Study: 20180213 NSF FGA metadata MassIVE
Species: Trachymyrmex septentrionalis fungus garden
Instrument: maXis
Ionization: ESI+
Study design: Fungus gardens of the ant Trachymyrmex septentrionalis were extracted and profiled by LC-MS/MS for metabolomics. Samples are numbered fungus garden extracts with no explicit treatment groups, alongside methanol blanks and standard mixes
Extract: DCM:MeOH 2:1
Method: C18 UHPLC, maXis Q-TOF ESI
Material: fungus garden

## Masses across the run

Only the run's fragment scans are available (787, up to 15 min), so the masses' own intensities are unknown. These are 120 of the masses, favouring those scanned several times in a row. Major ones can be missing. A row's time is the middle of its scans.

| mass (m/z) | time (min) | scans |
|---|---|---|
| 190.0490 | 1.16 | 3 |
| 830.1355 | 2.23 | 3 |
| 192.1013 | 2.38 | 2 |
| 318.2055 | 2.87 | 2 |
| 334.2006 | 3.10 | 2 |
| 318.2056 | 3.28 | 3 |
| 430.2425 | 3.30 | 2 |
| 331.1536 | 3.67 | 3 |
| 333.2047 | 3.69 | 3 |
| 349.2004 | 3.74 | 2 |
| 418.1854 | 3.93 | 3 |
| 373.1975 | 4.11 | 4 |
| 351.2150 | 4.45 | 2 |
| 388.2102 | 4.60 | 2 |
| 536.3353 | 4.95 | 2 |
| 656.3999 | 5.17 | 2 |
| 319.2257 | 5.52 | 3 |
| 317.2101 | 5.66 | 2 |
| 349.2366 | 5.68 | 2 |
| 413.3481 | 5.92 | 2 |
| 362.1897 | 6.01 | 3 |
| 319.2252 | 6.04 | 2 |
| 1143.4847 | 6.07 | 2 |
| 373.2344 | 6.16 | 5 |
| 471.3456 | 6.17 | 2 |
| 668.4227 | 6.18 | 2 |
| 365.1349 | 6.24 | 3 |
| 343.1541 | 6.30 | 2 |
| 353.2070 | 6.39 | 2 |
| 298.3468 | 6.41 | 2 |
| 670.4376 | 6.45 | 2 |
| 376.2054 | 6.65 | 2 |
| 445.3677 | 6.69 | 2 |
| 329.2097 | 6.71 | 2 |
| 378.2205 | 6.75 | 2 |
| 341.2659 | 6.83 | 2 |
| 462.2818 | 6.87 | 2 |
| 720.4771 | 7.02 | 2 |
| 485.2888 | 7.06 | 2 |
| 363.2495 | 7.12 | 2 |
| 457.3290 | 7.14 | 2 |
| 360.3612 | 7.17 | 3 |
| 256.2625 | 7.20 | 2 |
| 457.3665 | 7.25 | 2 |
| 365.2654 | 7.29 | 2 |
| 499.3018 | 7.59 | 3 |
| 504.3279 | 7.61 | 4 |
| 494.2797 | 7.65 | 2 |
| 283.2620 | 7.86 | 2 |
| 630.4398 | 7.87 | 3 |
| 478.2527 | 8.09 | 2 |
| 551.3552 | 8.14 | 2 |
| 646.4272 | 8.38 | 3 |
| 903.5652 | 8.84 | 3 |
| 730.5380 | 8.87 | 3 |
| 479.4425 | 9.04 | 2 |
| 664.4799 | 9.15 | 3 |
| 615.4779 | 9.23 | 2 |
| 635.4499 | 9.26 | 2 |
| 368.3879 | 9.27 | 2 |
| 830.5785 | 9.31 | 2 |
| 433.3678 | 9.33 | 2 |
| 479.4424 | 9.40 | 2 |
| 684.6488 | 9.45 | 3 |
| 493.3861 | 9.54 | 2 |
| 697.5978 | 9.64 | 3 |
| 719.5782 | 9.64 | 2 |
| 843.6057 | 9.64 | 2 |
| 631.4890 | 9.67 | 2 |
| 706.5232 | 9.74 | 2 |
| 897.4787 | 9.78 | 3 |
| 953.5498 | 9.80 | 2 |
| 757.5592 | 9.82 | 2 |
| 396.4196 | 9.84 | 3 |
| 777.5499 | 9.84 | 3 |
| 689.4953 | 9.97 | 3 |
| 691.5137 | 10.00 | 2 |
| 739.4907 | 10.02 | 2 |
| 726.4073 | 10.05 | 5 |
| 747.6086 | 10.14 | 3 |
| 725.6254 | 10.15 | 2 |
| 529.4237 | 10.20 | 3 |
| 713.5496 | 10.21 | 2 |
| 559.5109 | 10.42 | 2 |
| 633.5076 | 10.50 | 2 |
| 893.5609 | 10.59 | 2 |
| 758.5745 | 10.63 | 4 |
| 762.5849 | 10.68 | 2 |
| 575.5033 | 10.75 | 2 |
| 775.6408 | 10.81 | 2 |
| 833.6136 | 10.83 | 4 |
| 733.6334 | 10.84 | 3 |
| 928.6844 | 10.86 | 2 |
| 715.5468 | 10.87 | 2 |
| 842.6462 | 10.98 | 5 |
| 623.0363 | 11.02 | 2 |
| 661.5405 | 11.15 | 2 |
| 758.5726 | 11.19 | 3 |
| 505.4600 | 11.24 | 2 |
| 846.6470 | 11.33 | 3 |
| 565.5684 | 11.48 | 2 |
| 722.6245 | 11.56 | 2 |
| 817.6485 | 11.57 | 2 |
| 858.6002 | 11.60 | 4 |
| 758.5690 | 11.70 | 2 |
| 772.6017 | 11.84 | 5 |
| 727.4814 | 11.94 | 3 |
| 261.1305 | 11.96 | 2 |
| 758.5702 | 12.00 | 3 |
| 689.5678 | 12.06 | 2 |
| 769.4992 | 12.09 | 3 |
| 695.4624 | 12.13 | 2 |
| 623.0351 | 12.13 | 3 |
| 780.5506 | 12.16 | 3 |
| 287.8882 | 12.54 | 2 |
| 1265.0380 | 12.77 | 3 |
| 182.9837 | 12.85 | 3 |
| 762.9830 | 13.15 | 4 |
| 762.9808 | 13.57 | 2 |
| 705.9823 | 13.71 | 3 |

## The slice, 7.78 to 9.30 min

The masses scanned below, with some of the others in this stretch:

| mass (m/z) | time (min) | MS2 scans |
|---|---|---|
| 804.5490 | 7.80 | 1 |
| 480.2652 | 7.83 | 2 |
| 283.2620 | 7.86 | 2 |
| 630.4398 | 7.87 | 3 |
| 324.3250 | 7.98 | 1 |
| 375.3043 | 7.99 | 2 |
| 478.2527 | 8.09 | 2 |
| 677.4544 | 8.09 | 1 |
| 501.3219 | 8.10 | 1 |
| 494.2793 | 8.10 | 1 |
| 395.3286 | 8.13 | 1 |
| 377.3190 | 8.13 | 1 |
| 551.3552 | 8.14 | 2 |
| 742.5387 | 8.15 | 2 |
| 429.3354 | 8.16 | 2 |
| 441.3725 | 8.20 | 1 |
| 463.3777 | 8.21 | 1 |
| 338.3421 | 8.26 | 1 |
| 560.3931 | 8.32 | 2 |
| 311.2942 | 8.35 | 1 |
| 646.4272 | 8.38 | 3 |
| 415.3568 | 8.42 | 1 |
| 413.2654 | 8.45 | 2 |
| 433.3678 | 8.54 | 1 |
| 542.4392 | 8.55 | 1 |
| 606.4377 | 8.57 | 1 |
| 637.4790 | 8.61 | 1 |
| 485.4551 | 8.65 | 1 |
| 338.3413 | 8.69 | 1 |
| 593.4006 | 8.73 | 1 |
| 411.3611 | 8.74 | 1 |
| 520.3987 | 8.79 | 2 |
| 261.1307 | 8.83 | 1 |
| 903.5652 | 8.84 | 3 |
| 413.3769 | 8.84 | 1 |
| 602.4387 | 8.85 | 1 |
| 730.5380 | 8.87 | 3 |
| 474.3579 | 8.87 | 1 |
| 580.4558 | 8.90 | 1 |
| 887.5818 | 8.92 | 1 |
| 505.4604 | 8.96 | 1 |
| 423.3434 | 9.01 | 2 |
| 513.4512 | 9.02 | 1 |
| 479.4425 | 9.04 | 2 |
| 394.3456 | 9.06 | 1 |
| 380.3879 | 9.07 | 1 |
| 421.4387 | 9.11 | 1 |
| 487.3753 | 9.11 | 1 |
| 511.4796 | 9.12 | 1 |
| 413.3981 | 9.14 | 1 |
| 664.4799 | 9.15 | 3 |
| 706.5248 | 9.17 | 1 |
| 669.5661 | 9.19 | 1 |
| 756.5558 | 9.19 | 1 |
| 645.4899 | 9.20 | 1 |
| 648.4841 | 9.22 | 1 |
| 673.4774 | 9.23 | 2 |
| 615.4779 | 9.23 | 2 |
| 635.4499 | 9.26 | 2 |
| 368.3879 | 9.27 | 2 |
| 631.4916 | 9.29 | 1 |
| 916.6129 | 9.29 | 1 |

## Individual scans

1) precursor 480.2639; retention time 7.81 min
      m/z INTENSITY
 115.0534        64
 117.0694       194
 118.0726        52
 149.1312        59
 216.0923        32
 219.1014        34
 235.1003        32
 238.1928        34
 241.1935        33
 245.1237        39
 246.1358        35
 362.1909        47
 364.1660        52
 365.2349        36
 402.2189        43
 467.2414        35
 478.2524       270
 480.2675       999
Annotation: Losses from the precursor: C6H6 to 402.2189. By mass alone: 117.0694 C9H9+. Formula: undetermined. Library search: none.

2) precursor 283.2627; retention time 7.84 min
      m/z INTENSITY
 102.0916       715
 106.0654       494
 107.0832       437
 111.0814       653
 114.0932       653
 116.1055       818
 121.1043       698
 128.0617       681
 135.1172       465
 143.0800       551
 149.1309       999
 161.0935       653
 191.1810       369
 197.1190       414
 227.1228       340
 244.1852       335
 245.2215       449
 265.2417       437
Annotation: Ion formula probably C18H35O2+. Some main peaks are unassigned, so the spectrum may be mixed.

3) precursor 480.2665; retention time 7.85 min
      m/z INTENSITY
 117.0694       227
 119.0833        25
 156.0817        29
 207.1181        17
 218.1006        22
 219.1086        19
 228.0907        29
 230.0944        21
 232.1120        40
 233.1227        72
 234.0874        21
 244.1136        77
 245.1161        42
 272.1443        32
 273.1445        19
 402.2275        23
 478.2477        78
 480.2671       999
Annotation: By mass alone: 117.0694 C9H9+. Formula: undetermined. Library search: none.

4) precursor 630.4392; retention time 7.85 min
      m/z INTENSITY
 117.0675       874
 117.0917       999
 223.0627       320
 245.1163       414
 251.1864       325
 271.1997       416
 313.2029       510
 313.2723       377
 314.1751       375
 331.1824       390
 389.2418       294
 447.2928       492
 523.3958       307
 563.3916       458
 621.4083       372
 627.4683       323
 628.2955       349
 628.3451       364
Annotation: By mass alone: 117.0917 C6H13O2+. Formula: undetermined. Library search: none.

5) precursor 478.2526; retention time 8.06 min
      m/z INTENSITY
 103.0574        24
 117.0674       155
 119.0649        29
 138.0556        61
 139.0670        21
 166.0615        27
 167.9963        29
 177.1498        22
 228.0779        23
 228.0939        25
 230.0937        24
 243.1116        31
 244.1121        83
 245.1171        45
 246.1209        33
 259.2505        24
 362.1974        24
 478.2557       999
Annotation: By mass alone: 138.0556 C7H8NO2+. Formula: undetermined. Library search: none.

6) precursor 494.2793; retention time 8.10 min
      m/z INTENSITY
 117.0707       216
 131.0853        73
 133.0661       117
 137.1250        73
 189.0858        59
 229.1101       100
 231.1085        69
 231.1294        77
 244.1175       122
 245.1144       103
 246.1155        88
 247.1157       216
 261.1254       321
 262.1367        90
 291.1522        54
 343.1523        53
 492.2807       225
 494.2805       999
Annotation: By mass alone: 131.0853 C10H11+, 117.0707 C9H9+. Formula: undetermined. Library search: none.

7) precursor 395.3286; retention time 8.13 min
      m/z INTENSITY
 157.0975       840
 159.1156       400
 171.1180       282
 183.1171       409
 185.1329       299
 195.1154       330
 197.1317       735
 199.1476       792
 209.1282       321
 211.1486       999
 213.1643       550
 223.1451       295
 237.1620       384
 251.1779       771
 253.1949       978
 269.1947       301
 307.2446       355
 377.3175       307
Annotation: The ion is C28H43O+. (p = 1.00).
Structure candidates, most likely first: 31% Cerevisterol, CC(C)C(C)C=CC(C)C1CCC2C3=CC(O)C4(O)CC(O)CCC4(C)C3CCC21C as [M+H-2H2O]+; 14% ergosta-5,7,22,24(28)-tetraen-3beta-ol, C=C(C=CC(C)C1CCC2C3=CC=C4CC(O)CCC4(C)C3CCC21C)C(C)C as [M+H]+; 6% 2beta,3beta,12alpha-trihydroxyergosta-7,22-diene, CC(C)C(C)C=CC(C)C1CCC2C3=CCC4CC(O)C(O)CC4(C)C3CC(O)C21C as [M+H-2H2O]+; 49% none of these
Peak assignments: 377.3175 C28H41+ (loss of H2O); 253.1949 C19H25+ (loss of C9H18O); 251.1779 C19H23+ (loss of C9H20O); 237.1620 C18H21+ (loss of C10H22O); 213.1643 C16H21+ (loss of C12H22O); 211.1486 C16H19+ (loss of C12H24O); 199.1476 C15H19+ (loss of C13H24O); 197.1317 C15H17+ (loss of C13H26O); 195.1154 C15H15+; 185.1329 C14H17+; 183.1171 C14H15+; 159.1156 C12H15+

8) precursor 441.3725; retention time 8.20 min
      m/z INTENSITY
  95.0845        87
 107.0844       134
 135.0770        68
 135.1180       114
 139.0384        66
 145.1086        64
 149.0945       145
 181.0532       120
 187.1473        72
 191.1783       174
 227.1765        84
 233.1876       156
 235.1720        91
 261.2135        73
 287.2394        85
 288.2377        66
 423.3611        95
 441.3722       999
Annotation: C30H49O2+; most likely C30H48O2 as [M+H]+. No structure assigned.

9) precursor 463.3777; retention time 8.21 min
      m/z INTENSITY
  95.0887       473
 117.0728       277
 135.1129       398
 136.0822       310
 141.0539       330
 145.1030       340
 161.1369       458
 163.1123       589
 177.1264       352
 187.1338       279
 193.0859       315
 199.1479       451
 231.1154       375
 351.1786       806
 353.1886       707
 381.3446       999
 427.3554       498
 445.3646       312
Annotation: Ion formula probably C29H51O4+. Some main peaks are unassigned, so the spectrum may be mixed.

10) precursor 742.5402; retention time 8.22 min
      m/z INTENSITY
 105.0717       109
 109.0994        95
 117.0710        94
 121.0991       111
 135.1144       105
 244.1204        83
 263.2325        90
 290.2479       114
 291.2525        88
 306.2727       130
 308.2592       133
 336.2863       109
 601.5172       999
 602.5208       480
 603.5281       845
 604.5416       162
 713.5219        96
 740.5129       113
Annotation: Lipid: PE 36:3 (C41H76NO8P, [M+H]+). Sum composition; the individual chains are not resolved.
Peak assignments: 601.5172 C39H69O4+ (loss of C2H8NO4P); 336.2863 C21H38NO2+; 308.2592 C19H34NO2+; 291.2525 C16H35O4+; 290.2479 C19H32NO+

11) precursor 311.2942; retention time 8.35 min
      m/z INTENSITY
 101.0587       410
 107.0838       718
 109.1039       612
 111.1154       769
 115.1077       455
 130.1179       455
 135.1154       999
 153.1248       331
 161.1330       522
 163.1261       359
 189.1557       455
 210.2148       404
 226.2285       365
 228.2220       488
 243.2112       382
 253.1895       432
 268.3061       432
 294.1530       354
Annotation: Ion formula probably C20H39O2+. Some main peaks are unassigned, so the spectrum may be mixed.

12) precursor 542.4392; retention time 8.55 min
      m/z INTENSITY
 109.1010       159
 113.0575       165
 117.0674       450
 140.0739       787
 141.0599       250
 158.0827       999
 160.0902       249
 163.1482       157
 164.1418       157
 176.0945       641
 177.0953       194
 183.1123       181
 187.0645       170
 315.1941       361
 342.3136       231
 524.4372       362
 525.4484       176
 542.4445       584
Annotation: By mass alone: 163.1482 C12H19+, 109.1010 C8H13+. Formula: undetermined. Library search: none.

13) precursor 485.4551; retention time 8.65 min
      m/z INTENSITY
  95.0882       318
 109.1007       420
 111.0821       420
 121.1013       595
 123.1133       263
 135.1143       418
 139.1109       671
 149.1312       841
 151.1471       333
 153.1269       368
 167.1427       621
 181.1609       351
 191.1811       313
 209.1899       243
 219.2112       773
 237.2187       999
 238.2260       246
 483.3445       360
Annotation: Ion formula probably C30H61O4+. (p = 0.57).
Peak assignments: 237.2187 C16H29O+; 219.2112 C16H27+; 209.1899 C14H25O+; 167.1427 C11H19O+; 153.1269 C10H17O+; 151.1471 C11H19+; 149.1312 C11H17+; 139.1109 C9H15O+; 121.1013 C9H13+; 109.1007 C8H13+

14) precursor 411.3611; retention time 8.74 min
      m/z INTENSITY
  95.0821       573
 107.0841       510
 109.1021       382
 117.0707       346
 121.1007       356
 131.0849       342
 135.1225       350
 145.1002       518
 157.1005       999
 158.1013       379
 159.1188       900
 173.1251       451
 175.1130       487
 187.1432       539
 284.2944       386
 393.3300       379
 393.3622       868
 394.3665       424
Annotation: Ion formula probably C29H47O+. Some main peaks are unassigned, so the spectrum may be mixed.

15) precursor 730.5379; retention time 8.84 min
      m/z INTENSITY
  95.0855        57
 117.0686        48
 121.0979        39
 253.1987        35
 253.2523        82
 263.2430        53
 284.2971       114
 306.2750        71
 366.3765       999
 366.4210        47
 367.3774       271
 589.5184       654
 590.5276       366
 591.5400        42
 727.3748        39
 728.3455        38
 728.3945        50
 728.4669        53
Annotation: PE 35:2, C40H76NO8P, [M+H]+; phosphatidylethanolamine by its class-specific fragments. Sum composition; the individual chains are not resolved.
Peak assignments: 590.5276 C34H73NO4P+ (loss of C6H4O4); 589.5184 C38H69O4+ (loss of C2H8NO4P); 253.2523 C17H33O+; 117.0686 C9H9+; 95.0855 C7H11+

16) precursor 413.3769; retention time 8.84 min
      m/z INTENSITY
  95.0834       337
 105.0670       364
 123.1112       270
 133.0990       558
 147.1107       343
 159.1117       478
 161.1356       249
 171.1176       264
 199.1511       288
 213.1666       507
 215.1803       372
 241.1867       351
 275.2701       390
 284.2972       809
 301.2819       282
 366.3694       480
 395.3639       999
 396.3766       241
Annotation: The ion is C29H49O+. Some main peaks are unassigned, so the spectrum may be mixed.

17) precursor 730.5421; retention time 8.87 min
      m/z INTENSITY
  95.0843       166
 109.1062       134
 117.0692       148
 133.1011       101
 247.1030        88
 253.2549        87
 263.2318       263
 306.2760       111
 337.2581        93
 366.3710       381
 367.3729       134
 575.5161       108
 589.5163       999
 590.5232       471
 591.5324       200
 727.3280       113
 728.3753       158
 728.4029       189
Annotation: Ion formula probably C40H77NO8P+. (p = 0.81).
Peak assignments: 591.5324 C38H71O4+ (loss of C2H6NO4P); 590.5232 C34H73NO4P+ (loss of C6H4O4); 589.5163 C38H69O4+ (loss of C2H8NO4P); 575.5161 C34H72O4P+ (loss of C6H5NO4); 366.3710 C24H48NO+; 306.2760 C20H36NO+; 133.1011 C10H13+; 117.0692 C9H9+; 95.0843 C7H11+

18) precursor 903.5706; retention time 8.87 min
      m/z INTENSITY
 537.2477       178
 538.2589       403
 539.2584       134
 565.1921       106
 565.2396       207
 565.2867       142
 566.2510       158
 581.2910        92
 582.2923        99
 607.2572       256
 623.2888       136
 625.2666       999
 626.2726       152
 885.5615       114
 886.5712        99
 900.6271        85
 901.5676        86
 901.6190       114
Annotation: Ion formula probably C47H85NO13P+. The selected precursor is its M+1 isotope peak.

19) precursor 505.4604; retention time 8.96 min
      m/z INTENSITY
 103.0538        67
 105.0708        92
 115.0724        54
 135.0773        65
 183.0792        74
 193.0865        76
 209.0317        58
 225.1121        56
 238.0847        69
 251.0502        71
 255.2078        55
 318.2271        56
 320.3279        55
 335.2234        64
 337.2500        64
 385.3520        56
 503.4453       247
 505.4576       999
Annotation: By mass alone: 105.0708 C8H9+, 103.0538 C8H7+. Formula: undetermined. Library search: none.

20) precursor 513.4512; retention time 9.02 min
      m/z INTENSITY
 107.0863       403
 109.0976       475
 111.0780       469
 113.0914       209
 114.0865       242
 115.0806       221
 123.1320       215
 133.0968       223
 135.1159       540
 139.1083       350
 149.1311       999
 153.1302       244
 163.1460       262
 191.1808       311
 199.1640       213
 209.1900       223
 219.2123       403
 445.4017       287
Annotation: Ion formula probably C31H61O5+. Some main peaks are unassigned, so the spectrum may be mixed.

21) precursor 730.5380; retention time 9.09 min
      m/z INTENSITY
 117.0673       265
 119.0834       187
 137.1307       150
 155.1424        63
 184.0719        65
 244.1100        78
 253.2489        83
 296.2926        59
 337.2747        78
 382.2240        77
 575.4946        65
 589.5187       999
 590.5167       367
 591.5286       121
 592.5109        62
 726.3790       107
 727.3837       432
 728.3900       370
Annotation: The ion is C40H77NO8P+.

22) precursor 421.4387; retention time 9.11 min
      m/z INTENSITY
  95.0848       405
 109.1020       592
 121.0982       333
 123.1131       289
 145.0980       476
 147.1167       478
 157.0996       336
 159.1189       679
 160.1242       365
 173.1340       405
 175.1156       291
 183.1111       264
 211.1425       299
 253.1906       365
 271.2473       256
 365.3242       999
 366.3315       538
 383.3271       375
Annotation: By mass alone: 147.1167 C11H15+, 109.1020 C8H13+. Formula: undetermined. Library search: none.

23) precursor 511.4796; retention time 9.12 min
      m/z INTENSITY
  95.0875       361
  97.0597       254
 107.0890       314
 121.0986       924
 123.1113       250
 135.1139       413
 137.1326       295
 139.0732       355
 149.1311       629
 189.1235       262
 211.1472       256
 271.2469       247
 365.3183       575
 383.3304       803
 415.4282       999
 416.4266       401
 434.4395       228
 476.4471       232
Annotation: By mass alone: 137.1326 C10H17+. Formula: undetermined. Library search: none.

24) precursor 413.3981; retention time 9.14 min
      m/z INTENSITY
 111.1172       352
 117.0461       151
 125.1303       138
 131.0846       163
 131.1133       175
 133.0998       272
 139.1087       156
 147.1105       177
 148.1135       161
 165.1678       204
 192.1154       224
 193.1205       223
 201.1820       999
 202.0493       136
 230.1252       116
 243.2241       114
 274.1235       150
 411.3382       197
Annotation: Ion formula probably C26H53O3+. Some main peaks are unassigned, so the spectrum may be mixed.

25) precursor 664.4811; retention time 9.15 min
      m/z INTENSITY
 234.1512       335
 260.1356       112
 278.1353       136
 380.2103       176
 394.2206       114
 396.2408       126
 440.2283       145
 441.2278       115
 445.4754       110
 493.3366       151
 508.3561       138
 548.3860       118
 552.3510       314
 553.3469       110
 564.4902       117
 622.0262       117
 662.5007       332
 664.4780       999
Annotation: Formula: undetermined. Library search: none.

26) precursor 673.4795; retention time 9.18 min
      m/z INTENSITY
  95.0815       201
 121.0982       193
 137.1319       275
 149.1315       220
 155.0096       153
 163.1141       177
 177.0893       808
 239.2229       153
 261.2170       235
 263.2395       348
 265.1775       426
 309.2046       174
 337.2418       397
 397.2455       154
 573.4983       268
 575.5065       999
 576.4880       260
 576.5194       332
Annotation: C37H70O8P+; most likely C37H69O8P as [M+H]+. No structure assigned. (p = 0.74). Likely class: Glycerophospholipids.
Peak assignments: 575.5065 C37H67O4+ (loss of H3PO4); 573.4983 C34H70O4P+ (loss of C3O4); 309.2046 C18H29O4+; 265.1775 C16H25O3+; 177.0893 C11H13O2+; 155.0096 C3H8O5P+; 149.1315 C11H17+; 137.1319 C10H17+

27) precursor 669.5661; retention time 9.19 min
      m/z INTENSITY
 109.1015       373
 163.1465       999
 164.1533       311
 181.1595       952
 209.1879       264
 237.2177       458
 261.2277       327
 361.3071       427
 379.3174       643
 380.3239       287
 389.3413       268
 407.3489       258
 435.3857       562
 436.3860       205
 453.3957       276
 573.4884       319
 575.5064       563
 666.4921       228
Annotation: Ion formula probably C40H77O7+. (p = 0.58).
Peak assignments: 575.5064 C37H67O4+; 573.4884 C37H65O4+; 453.3957 C28H53O4+; 435.3857 C28H51O3+; 407.3489 C26H47O3+; 379.3174 C24H43O3+; 361.3071 C24H41O2+; 209.1879 C14H25O+; 181.1595 C12H21O+; 163.1465 C12H19+; 109.1015 C8H13+

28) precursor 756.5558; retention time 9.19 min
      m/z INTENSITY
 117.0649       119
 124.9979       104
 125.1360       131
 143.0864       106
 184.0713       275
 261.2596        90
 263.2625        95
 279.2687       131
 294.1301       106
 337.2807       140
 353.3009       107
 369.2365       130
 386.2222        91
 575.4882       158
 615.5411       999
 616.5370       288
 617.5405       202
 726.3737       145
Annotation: Ion formula probably C42H79NO8P+.

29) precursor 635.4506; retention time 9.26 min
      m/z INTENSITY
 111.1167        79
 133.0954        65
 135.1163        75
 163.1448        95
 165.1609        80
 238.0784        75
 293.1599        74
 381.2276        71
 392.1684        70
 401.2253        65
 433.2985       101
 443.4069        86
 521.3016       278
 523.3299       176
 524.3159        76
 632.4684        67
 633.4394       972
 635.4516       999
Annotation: By mass alone: 135.1163 C10H15+, 111.1167 C8H15+. Formula: undetermined. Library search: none.

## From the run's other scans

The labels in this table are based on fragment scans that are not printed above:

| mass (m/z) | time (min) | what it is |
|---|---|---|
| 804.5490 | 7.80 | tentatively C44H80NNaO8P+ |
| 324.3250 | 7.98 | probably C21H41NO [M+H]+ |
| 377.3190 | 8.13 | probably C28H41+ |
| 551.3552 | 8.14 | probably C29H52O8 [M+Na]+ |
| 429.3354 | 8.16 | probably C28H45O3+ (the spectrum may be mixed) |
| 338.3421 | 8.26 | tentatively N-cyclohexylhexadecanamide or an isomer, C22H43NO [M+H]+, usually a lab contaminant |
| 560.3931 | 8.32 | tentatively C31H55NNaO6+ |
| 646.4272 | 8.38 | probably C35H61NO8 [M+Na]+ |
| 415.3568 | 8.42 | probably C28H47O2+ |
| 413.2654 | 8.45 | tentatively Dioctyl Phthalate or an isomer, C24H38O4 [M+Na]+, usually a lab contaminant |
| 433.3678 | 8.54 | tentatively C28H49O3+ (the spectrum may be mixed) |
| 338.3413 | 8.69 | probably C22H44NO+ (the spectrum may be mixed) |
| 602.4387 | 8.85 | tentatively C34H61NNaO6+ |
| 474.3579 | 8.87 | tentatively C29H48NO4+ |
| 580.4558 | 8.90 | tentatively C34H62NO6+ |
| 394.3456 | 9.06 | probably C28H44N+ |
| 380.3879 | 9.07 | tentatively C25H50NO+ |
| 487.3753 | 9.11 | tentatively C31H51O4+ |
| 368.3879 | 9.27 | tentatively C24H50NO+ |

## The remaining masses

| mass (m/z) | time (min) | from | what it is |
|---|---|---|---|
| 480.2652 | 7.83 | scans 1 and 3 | unlabelled |
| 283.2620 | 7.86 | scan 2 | tentatively C18H35O2+ (the spectrum may be mixed) |
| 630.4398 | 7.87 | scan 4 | unlabelled |
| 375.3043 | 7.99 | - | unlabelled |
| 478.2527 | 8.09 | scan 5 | unlabelled |
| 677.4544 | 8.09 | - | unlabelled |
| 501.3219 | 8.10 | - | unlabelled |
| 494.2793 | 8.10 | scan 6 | unlabelled |
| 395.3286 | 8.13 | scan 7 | C28H43O+ |
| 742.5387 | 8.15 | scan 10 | PE 36:3, C41H76NO8P [M+H]+ |
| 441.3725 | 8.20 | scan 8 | probably C30H48O2 [M+H]+ |
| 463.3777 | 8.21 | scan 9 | tentatively C29H51O4+ (the spectrum may be mixed) |
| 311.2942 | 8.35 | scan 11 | tentatively C20H39O2+ (the spectrum may be mixed) |
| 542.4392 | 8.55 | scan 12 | unlabelled |
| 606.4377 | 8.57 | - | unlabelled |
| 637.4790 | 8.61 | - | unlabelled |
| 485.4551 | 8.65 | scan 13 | tentatively C30H61O4+ |
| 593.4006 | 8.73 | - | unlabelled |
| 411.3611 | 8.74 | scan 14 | tentatively C29H47O+ (the spectrum may be mixed) |
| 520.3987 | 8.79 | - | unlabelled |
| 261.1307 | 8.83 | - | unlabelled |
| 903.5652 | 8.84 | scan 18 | perhaps an isotope peak of C47H85NO13P+ |
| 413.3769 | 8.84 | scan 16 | probably C29H49O+ (the spectrum may be mixed) |
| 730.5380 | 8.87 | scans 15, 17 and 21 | PE 35:2, C40H76NO8P [M+H]+ |
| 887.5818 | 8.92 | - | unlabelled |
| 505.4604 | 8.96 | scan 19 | unlabelled |
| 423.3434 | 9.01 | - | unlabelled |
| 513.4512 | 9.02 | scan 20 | tentatively C31H61O5+ (the spectrum may be mixed) |
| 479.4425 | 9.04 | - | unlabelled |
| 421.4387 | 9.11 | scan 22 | unlabelled |
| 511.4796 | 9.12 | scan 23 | unlabelled |
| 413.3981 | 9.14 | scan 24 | tentatively C26H53O3+ (the spectrum may be mixed) |
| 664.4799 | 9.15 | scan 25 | unlabelled |
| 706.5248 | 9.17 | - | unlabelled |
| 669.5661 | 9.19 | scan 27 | tentatively C40H77O7+ |
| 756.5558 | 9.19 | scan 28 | tentatively C42H79NO8P+ |
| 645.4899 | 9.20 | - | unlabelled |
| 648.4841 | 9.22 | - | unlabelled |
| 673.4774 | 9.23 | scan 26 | probably C37H69O8P [M+H]+ |
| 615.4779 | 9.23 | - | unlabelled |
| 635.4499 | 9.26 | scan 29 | unlabelled |
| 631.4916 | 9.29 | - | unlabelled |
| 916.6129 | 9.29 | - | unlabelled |